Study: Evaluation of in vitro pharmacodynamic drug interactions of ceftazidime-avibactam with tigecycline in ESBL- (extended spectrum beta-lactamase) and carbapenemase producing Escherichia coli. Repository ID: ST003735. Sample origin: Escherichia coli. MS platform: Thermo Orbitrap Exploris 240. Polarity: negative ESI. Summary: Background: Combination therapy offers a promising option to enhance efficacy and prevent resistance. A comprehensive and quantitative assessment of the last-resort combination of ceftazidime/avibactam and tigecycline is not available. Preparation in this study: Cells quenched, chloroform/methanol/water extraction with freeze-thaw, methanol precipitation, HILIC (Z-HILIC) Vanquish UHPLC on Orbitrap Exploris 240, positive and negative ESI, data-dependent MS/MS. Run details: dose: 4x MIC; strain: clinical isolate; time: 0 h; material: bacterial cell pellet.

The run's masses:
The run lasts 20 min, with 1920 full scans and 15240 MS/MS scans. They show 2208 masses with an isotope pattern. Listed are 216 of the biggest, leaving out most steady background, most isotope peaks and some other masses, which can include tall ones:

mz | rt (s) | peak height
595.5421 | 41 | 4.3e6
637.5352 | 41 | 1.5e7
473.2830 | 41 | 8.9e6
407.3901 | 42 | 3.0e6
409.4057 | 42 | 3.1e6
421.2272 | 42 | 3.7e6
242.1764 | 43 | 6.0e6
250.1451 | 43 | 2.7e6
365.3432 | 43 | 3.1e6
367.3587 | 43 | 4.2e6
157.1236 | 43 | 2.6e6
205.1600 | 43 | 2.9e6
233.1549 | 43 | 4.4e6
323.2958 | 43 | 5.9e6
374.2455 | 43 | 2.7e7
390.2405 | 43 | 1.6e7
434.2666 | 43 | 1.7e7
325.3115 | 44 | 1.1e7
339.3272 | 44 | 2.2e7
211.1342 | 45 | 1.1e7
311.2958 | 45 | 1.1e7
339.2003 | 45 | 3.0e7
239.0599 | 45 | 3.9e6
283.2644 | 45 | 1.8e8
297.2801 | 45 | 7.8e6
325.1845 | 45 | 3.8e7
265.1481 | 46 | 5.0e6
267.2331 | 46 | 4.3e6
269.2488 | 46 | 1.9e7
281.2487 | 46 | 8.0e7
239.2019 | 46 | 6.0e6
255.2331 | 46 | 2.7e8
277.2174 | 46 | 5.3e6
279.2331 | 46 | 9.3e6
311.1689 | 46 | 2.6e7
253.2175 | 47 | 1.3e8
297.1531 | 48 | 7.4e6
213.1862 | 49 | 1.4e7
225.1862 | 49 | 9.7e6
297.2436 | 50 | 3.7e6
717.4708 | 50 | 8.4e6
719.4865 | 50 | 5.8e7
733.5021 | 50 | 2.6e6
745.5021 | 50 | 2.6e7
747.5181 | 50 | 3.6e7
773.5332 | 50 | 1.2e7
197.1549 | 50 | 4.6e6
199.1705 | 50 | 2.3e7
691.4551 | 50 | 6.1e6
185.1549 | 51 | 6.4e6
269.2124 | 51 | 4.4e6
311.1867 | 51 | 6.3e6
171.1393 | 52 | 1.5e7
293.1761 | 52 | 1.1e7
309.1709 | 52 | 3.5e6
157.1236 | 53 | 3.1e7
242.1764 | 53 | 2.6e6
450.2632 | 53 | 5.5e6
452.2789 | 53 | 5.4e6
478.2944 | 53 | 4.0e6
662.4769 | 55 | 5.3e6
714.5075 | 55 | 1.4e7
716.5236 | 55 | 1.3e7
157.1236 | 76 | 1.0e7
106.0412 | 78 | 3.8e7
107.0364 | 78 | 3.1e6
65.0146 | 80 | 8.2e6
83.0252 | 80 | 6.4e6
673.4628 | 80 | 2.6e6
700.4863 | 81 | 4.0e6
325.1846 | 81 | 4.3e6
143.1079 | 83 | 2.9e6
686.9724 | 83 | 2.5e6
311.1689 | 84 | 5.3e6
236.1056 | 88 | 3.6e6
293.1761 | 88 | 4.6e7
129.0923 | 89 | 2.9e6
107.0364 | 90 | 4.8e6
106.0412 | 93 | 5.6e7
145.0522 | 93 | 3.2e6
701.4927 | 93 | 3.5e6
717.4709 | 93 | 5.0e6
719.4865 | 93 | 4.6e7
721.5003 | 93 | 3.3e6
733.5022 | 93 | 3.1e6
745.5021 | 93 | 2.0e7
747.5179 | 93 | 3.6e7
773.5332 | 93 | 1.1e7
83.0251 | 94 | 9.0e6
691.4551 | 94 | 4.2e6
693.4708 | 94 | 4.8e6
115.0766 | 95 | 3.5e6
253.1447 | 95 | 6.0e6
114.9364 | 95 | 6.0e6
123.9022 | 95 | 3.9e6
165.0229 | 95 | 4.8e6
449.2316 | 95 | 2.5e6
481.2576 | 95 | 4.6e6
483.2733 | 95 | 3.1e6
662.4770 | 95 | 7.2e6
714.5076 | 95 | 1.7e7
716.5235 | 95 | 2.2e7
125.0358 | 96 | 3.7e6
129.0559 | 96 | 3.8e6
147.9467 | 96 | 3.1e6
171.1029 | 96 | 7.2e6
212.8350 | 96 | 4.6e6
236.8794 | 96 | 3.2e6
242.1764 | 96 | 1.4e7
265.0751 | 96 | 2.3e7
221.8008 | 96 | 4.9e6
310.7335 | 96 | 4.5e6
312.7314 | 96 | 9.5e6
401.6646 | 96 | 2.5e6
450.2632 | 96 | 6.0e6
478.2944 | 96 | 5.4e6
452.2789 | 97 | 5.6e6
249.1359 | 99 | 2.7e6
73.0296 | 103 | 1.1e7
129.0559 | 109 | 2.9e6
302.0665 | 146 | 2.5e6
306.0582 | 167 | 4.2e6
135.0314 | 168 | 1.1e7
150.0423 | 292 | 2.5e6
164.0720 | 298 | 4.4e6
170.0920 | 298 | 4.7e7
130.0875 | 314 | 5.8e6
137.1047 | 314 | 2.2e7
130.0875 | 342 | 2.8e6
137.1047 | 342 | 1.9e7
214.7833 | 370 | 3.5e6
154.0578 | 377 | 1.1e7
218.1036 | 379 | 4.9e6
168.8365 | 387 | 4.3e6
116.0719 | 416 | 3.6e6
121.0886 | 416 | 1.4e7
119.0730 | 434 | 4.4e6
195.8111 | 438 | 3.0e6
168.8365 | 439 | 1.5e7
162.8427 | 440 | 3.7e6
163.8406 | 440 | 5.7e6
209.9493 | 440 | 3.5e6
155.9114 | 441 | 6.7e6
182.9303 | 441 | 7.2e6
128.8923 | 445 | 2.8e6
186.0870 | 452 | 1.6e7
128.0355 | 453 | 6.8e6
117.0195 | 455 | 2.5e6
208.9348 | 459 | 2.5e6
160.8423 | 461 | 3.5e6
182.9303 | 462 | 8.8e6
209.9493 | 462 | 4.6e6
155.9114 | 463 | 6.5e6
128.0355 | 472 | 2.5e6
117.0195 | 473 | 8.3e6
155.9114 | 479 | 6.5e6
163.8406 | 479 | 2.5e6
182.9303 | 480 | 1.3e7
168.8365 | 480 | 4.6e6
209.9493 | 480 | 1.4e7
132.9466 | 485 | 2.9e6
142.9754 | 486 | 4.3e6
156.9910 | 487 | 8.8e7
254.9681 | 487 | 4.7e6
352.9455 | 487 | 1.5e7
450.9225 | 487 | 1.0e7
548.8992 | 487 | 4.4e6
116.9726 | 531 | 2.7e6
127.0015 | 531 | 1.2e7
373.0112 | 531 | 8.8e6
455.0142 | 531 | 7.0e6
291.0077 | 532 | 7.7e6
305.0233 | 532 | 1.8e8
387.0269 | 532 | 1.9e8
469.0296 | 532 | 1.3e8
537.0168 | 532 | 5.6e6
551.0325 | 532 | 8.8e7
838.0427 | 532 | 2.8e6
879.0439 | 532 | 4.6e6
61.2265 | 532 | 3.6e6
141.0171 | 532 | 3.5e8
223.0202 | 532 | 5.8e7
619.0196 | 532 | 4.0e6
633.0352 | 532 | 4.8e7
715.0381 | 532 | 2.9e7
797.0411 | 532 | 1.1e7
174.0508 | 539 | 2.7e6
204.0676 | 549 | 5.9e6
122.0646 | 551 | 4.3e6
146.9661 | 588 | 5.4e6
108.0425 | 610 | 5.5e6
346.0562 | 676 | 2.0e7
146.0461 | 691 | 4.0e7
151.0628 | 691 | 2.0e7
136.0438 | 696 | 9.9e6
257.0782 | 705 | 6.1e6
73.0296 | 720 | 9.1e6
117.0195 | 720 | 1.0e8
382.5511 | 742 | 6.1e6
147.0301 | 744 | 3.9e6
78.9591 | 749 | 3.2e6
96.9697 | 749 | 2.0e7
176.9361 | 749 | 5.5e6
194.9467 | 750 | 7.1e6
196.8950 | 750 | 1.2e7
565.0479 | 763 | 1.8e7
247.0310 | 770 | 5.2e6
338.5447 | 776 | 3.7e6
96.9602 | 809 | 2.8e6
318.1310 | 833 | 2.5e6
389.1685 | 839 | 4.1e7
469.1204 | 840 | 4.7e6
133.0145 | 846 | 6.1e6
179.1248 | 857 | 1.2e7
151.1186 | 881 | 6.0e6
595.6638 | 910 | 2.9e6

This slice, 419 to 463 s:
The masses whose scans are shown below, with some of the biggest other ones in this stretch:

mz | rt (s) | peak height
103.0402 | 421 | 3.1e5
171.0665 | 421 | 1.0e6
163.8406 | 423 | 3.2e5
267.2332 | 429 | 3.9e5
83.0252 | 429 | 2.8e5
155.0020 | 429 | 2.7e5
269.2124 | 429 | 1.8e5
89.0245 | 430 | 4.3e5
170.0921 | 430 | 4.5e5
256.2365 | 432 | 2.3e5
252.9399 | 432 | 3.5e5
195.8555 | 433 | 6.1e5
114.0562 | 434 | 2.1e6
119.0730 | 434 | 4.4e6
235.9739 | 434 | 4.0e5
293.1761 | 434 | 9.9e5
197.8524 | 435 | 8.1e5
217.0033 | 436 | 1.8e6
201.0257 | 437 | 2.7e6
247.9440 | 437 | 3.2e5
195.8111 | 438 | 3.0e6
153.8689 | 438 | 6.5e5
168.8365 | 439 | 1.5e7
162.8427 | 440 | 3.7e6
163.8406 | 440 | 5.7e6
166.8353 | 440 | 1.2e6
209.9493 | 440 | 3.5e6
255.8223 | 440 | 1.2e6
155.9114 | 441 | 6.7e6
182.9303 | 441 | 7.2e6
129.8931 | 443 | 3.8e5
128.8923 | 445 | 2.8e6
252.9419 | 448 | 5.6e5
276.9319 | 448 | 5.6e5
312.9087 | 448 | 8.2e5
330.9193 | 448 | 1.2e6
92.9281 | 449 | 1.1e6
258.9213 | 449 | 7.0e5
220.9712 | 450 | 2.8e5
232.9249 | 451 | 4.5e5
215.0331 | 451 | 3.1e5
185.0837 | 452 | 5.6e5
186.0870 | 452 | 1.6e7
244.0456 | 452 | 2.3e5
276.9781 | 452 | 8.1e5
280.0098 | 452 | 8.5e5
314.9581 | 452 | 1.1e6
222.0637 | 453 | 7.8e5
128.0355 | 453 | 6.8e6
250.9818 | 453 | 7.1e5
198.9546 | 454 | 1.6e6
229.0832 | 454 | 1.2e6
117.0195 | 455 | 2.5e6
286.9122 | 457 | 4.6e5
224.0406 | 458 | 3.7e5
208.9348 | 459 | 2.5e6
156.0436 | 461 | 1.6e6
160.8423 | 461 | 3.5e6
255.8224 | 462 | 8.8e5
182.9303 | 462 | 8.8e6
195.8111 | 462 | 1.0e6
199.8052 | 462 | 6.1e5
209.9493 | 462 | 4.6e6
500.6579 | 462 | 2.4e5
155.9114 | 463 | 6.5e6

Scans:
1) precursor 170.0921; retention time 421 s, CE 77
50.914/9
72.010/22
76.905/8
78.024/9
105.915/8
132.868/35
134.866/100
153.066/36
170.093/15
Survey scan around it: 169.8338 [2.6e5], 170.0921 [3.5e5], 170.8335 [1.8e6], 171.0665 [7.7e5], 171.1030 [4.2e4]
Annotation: Losses from the precursor: NH3 to 153.066.

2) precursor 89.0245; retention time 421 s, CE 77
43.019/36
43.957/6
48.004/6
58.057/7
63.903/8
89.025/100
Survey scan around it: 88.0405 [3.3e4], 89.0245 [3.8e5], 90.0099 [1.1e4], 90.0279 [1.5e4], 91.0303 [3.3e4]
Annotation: Composition C3H5O3-; not identified further. Confidence 1.00.
Annotated peaks: 89.025: precursor; 43.019: C2H3O-

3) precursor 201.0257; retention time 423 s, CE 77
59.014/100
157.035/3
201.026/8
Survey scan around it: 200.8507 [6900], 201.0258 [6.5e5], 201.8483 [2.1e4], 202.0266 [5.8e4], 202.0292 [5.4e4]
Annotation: Candidate ion formulas, none certain: C5H13O4S2-, score 0.13.

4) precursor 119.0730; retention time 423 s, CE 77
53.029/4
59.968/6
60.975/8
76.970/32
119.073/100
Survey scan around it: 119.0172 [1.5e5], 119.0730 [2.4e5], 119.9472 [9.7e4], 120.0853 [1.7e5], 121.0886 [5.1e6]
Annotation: Likely inorganic or metal-containing ion. Confidence 0.80.

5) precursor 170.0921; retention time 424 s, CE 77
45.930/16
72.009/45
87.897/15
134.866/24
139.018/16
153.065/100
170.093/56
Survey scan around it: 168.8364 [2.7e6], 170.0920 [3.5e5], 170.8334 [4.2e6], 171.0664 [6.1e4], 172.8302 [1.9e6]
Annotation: Losses from the precursor: NH3 to 153.065.

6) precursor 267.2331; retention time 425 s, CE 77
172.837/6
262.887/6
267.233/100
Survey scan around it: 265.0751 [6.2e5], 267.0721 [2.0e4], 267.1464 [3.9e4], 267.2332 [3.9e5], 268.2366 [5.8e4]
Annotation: Best ion formula, uncertain: C17H31O2-. This scan alone may not settle the call.

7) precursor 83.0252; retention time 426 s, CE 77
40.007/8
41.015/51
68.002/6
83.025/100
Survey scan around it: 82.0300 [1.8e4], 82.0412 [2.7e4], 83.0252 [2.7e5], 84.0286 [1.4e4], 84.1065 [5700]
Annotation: Likely formula C3H4N2O ([M-H]-, ion C3H3N2O-). Confidence 0.99.
Annotated peaks: 83.025: precursor; 68.002: C2N2O-•
Chance of each structure for C3H4N2O [M-H]-: N-cyanoacetamide, CC(=O)NC#N: 0.43; not listed: 0.57

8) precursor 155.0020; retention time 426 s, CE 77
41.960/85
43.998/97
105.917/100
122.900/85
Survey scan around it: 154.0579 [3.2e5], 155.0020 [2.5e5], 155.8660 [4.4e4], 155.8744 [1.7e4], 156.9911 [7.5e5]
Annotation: Likely inorganic or metal-containing ion. Confidence 0.65.

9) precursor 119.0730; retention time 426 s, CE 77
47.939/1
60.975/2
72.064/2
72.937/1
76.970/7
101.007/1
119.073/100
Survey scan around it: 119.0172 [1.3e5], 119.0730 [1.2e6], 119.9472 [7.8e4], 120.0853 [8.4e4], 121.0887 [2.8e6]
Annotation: Likely inorganic or metal-containing ion. This scan alone may not settle the call. Confidence 0.78.

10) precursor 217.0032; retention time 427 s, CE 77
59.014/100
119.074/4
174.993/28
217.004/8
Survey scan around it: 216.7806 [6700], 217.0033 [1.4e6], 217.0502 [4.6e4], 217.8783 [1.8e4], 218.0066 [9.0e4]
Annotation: Losses from the precursor: C2H2O to 174.993. Candidate ion formulas, none certain: C4H11O6P2-, score 0.15.

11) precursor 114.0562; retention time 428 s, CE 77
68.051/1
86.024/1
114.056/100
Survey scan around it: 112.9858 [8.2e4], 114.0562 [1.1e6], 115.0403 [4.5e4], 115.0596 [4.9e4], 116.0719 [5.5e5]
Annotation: Composition C5H8NO2-; not identified further. Confidence 1.00.
Annotated peaks: 114.056: precursor; 86.024: C3H4NO2-; 68.051: C4H6N-

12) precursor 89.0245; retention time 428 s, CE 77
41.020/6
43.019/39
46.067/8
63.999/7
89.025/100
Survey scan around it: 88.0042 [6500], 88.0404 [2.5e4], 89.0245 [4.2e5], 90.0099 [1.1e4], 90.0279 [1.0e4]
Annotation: Composition C3H5O3-; not identified further. Confidence 1.00.
Annotated peaks: 89.025: precursor; 43.019: C2H3O-

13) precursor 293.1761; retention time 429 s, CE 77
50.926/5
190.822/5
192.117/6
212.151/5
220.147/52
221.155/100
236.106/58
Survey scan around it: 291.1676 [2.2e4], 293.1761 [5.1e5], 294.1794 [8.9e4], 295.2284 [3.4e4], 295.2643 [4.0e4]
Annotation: Level 4: C17H25O4-.
Annotated peaks: 236.106: C13H16O4-•; 221.155: C14H21O2-; 220.147: C14H20O2-•

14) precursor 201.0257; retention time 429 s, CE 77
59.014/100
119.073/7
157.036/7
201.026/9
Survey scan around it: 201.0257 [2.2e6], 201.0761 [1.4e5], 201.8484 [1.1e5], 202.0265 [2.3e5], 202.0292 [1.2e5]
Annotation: Candidate ion formulas, none certain: C5H13O4S2-, score 0.09.

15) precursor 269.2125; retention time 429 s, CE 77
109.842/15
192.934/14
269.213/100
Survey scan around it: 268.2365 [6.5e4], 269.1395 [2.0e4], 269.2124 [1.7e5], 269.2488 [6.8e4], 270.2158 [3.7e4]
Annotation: Best ion formula, uncertain: C16H29O3-. This scan alone may not settle the call.

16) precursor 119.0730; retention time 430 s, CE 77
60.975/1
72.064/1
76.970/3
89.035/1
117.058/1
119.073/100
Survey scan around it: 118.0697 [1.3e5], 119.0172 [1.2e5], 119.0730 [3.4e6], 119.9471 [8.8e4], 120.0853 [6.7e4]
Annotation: Likely inorganic or metal-containing ion. This scan alone may not settle the call. Confidence 0.78.

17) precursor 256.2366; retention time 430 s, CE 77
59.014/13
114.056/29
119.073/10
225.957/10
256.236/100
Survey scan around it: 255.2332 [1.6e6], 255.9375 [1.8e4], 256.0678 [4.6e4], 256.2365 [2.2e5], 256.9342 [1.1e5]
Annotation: Composition C16H31O2-; not identified further. What was isolated is the M+1 isotope of that ion.

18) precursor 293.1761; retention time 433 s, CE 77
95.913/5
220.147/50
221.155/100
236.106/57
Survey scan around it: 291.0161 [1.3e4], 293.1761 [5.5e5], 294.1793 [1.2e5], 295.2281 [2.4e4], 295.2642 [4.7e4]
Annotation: Likely formula C17H26O4 ([M-H]-, ion C17H25O4-). Confidence 0.97.
Annotated peaks: 236.106: C13H16O4-•; 221.155: C14H21O2-; 220.147: C14H20O2-•
Chance of each structure for C17H26O4 [M-H]-: CC(C)(C)C1=CC(O)(CCC(=O)O)C=C(C(C)(C)C)C1=O: 0.36; CCOC(=O)C1=CC(O)(C(C)(C)C)C(=O)C(C(C)(C)C)=C1: 0.04; (3,5-ditert-butyl-4-hydroxyphenyl) 3-hydroxypropanoate, CC(C)(C)c1cc(OC(=O)CCO)cc(C(C)(C)C)c1O: 0.04; not listed: 0.56

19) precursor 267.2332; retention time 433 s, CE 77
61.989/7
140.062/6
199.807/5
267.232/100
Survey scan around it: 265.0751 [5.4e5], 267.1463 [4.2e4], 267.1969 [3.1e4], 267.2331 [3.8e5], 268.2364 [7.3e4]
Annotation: Best ion formula, uncertain: C17H31O2-.

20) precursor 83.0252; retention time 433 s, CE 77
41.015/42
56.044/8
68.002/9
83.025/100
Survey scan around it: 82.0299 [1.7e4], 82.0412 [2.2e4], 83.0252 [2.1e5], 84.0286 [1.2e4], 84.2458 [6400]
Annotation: Likely formula C3H4N2O ([M-H]-, ion C3H3N2O-). Confidence 0.78.
Annotated peaks: 83.025: precursor; 68.002: C2N2O-•
Chance of each structure for C3H4N2O [M-H]-: 1,3-Dihydroimidazol-2-one, O=c1[nH]cc[nH]1: 0.28; Cyanoacetamide, N#CCC(N)=O: 0.04; not listed: 0.68

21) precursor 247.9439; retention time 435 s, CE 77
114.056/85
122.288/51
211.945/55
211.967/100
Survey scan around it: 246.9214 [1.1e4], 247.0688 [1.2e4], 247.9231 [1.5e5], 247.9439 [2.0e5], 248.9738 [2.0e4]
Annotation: Likely inorganic or metal-containing ion. Confidence 0.80.

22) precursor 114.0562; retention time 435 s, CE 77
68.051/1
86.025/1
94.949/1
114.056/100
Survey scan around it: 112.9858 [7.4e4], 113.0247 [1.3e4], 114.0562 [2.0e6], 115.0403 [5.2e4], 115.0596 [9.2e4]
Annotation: Composition C5H8NO2-; not identified further. Confidence 1.00.
Annotated peaks: 114.056: precursor; 86.025: C3H4NO2-; 68.051: C4H6N-

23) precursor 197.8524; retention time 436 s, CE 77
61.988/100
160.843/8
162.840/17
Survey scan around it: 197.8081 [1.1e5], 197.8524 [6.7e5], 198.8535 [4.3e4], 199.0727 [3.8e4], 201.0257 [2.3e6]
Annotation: Likely inorganic or metal-containing ion. Confidence 0.80.

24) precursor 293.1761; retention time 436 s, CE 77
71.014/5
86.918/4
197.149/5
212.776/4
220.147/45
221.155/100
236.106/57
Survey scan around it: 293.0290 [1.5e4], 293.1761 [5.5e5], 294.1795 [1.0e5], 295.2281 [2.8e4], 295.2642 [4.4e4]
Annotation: Formula only (level 4): ion C17H25O4-; adduct uncertain.
Annotated peaks: 236.106: C13H16O4-•; 221.155: C14H21O2-; 220.147: C14H20O2-•; 71.014: C3H3O2-

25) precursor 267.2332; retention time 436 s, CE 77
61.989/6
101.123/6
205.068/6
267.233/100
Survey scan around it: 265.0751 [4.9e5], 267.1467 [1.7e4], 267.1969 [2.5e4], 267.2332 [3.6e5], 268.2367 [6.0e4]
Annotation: Best ion formula, uncertain: C17H31O2-.

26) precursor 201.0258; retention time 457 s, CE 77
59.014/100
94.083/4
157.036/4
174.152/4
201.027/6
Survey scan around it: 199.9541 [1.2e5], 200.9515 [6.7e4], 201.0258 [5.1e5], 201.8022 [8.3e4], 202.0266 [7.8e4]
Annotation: Candidate ion formulas, none certain: C5H13O4S2-, score 0.10.

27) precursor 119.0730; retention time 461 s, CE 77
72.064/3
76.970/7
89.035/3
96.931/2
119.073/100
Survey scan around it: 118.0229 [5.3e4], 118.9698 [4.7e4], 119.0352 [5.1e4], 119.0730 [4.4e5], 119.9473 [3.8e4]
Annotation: Likely inorganic or metal-containing ion. This scan alone may not settle the call. Confidence 0.78.

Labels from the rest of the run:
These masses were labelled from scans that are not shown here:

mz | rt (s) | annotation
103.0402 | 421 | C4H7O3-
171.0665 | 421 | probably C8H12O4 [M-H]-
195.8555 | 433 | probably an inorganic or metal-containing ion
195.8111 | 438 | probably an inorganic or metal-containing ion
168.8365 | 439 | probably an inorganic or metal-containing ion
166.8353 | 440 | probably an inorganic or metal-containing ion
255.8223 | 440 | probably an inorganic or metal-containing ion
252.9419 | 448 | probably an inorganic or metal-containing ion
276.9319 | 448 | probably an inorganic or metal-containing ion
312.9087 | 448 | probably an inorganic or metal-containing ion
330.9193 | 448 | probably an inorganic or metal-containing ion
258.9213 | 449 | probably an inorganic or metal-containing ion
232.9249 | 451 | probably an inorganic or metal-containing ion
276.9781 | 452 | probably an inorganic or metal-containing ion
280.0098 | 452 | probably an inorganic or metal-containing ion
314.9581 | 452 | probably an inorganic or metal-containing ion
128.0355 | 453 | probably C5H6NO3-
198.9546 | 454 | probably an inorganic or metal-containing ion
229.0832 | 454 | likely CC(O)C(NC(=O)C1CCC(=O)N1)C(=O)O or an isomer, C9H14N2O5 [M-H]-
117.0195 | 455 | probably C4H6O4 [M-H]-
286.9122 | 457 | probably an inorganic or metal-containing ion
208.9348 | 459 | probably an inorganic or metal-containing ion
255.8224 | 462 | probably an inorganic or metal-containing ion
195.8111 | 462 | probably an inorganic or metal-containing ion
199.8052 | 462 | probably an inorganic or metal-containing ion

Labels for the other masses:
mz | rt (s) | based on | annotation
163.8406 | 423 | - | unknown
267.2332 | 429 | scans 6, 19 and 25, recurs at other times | tentatively C17H31O2- (perhaps background, or a peak's tail)
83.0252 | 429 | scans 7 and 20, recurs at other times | probably C3H4N2O [M-H]- (perhaps background, or a peak's tail)
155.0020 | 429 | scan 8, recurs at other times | probably an inorganic or metal-containing ion (perhaps background, or a peak's tail)
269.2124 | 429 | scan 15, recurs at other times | tentatively C16H29O3- (perhaps background, or a peak's tail)
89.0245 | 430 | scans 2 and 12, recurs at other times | C3H5O3- (perhaps background, or a peak's tail)
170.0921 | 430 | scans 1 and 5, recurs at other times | unknown (perhaps background, or a peak's tail)
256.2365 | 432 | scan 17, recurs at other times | perhaps an isotope peak of C16H31O2- (perhaps background, or a peak's tail)
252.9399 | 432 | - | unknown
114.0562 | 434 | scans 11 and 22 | C5H8NO2-
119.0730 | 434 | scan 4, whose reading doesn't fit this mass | unknown
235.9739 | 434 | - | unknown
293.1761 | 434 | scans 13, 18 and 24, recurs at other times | probably C17H26O4 [M-H]- (perhaps background, or a peak's tail)
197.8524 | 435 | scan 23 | probably an inorganic or metal-containing ion
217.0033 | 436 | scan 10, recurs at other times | unknown (perhaps background, or a peak's tail)
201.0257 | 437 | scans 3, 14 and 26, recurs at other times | unknown (perhaps background, or a peak's tail)
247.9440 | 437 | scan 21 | probably an inorganic or metal-containing ion
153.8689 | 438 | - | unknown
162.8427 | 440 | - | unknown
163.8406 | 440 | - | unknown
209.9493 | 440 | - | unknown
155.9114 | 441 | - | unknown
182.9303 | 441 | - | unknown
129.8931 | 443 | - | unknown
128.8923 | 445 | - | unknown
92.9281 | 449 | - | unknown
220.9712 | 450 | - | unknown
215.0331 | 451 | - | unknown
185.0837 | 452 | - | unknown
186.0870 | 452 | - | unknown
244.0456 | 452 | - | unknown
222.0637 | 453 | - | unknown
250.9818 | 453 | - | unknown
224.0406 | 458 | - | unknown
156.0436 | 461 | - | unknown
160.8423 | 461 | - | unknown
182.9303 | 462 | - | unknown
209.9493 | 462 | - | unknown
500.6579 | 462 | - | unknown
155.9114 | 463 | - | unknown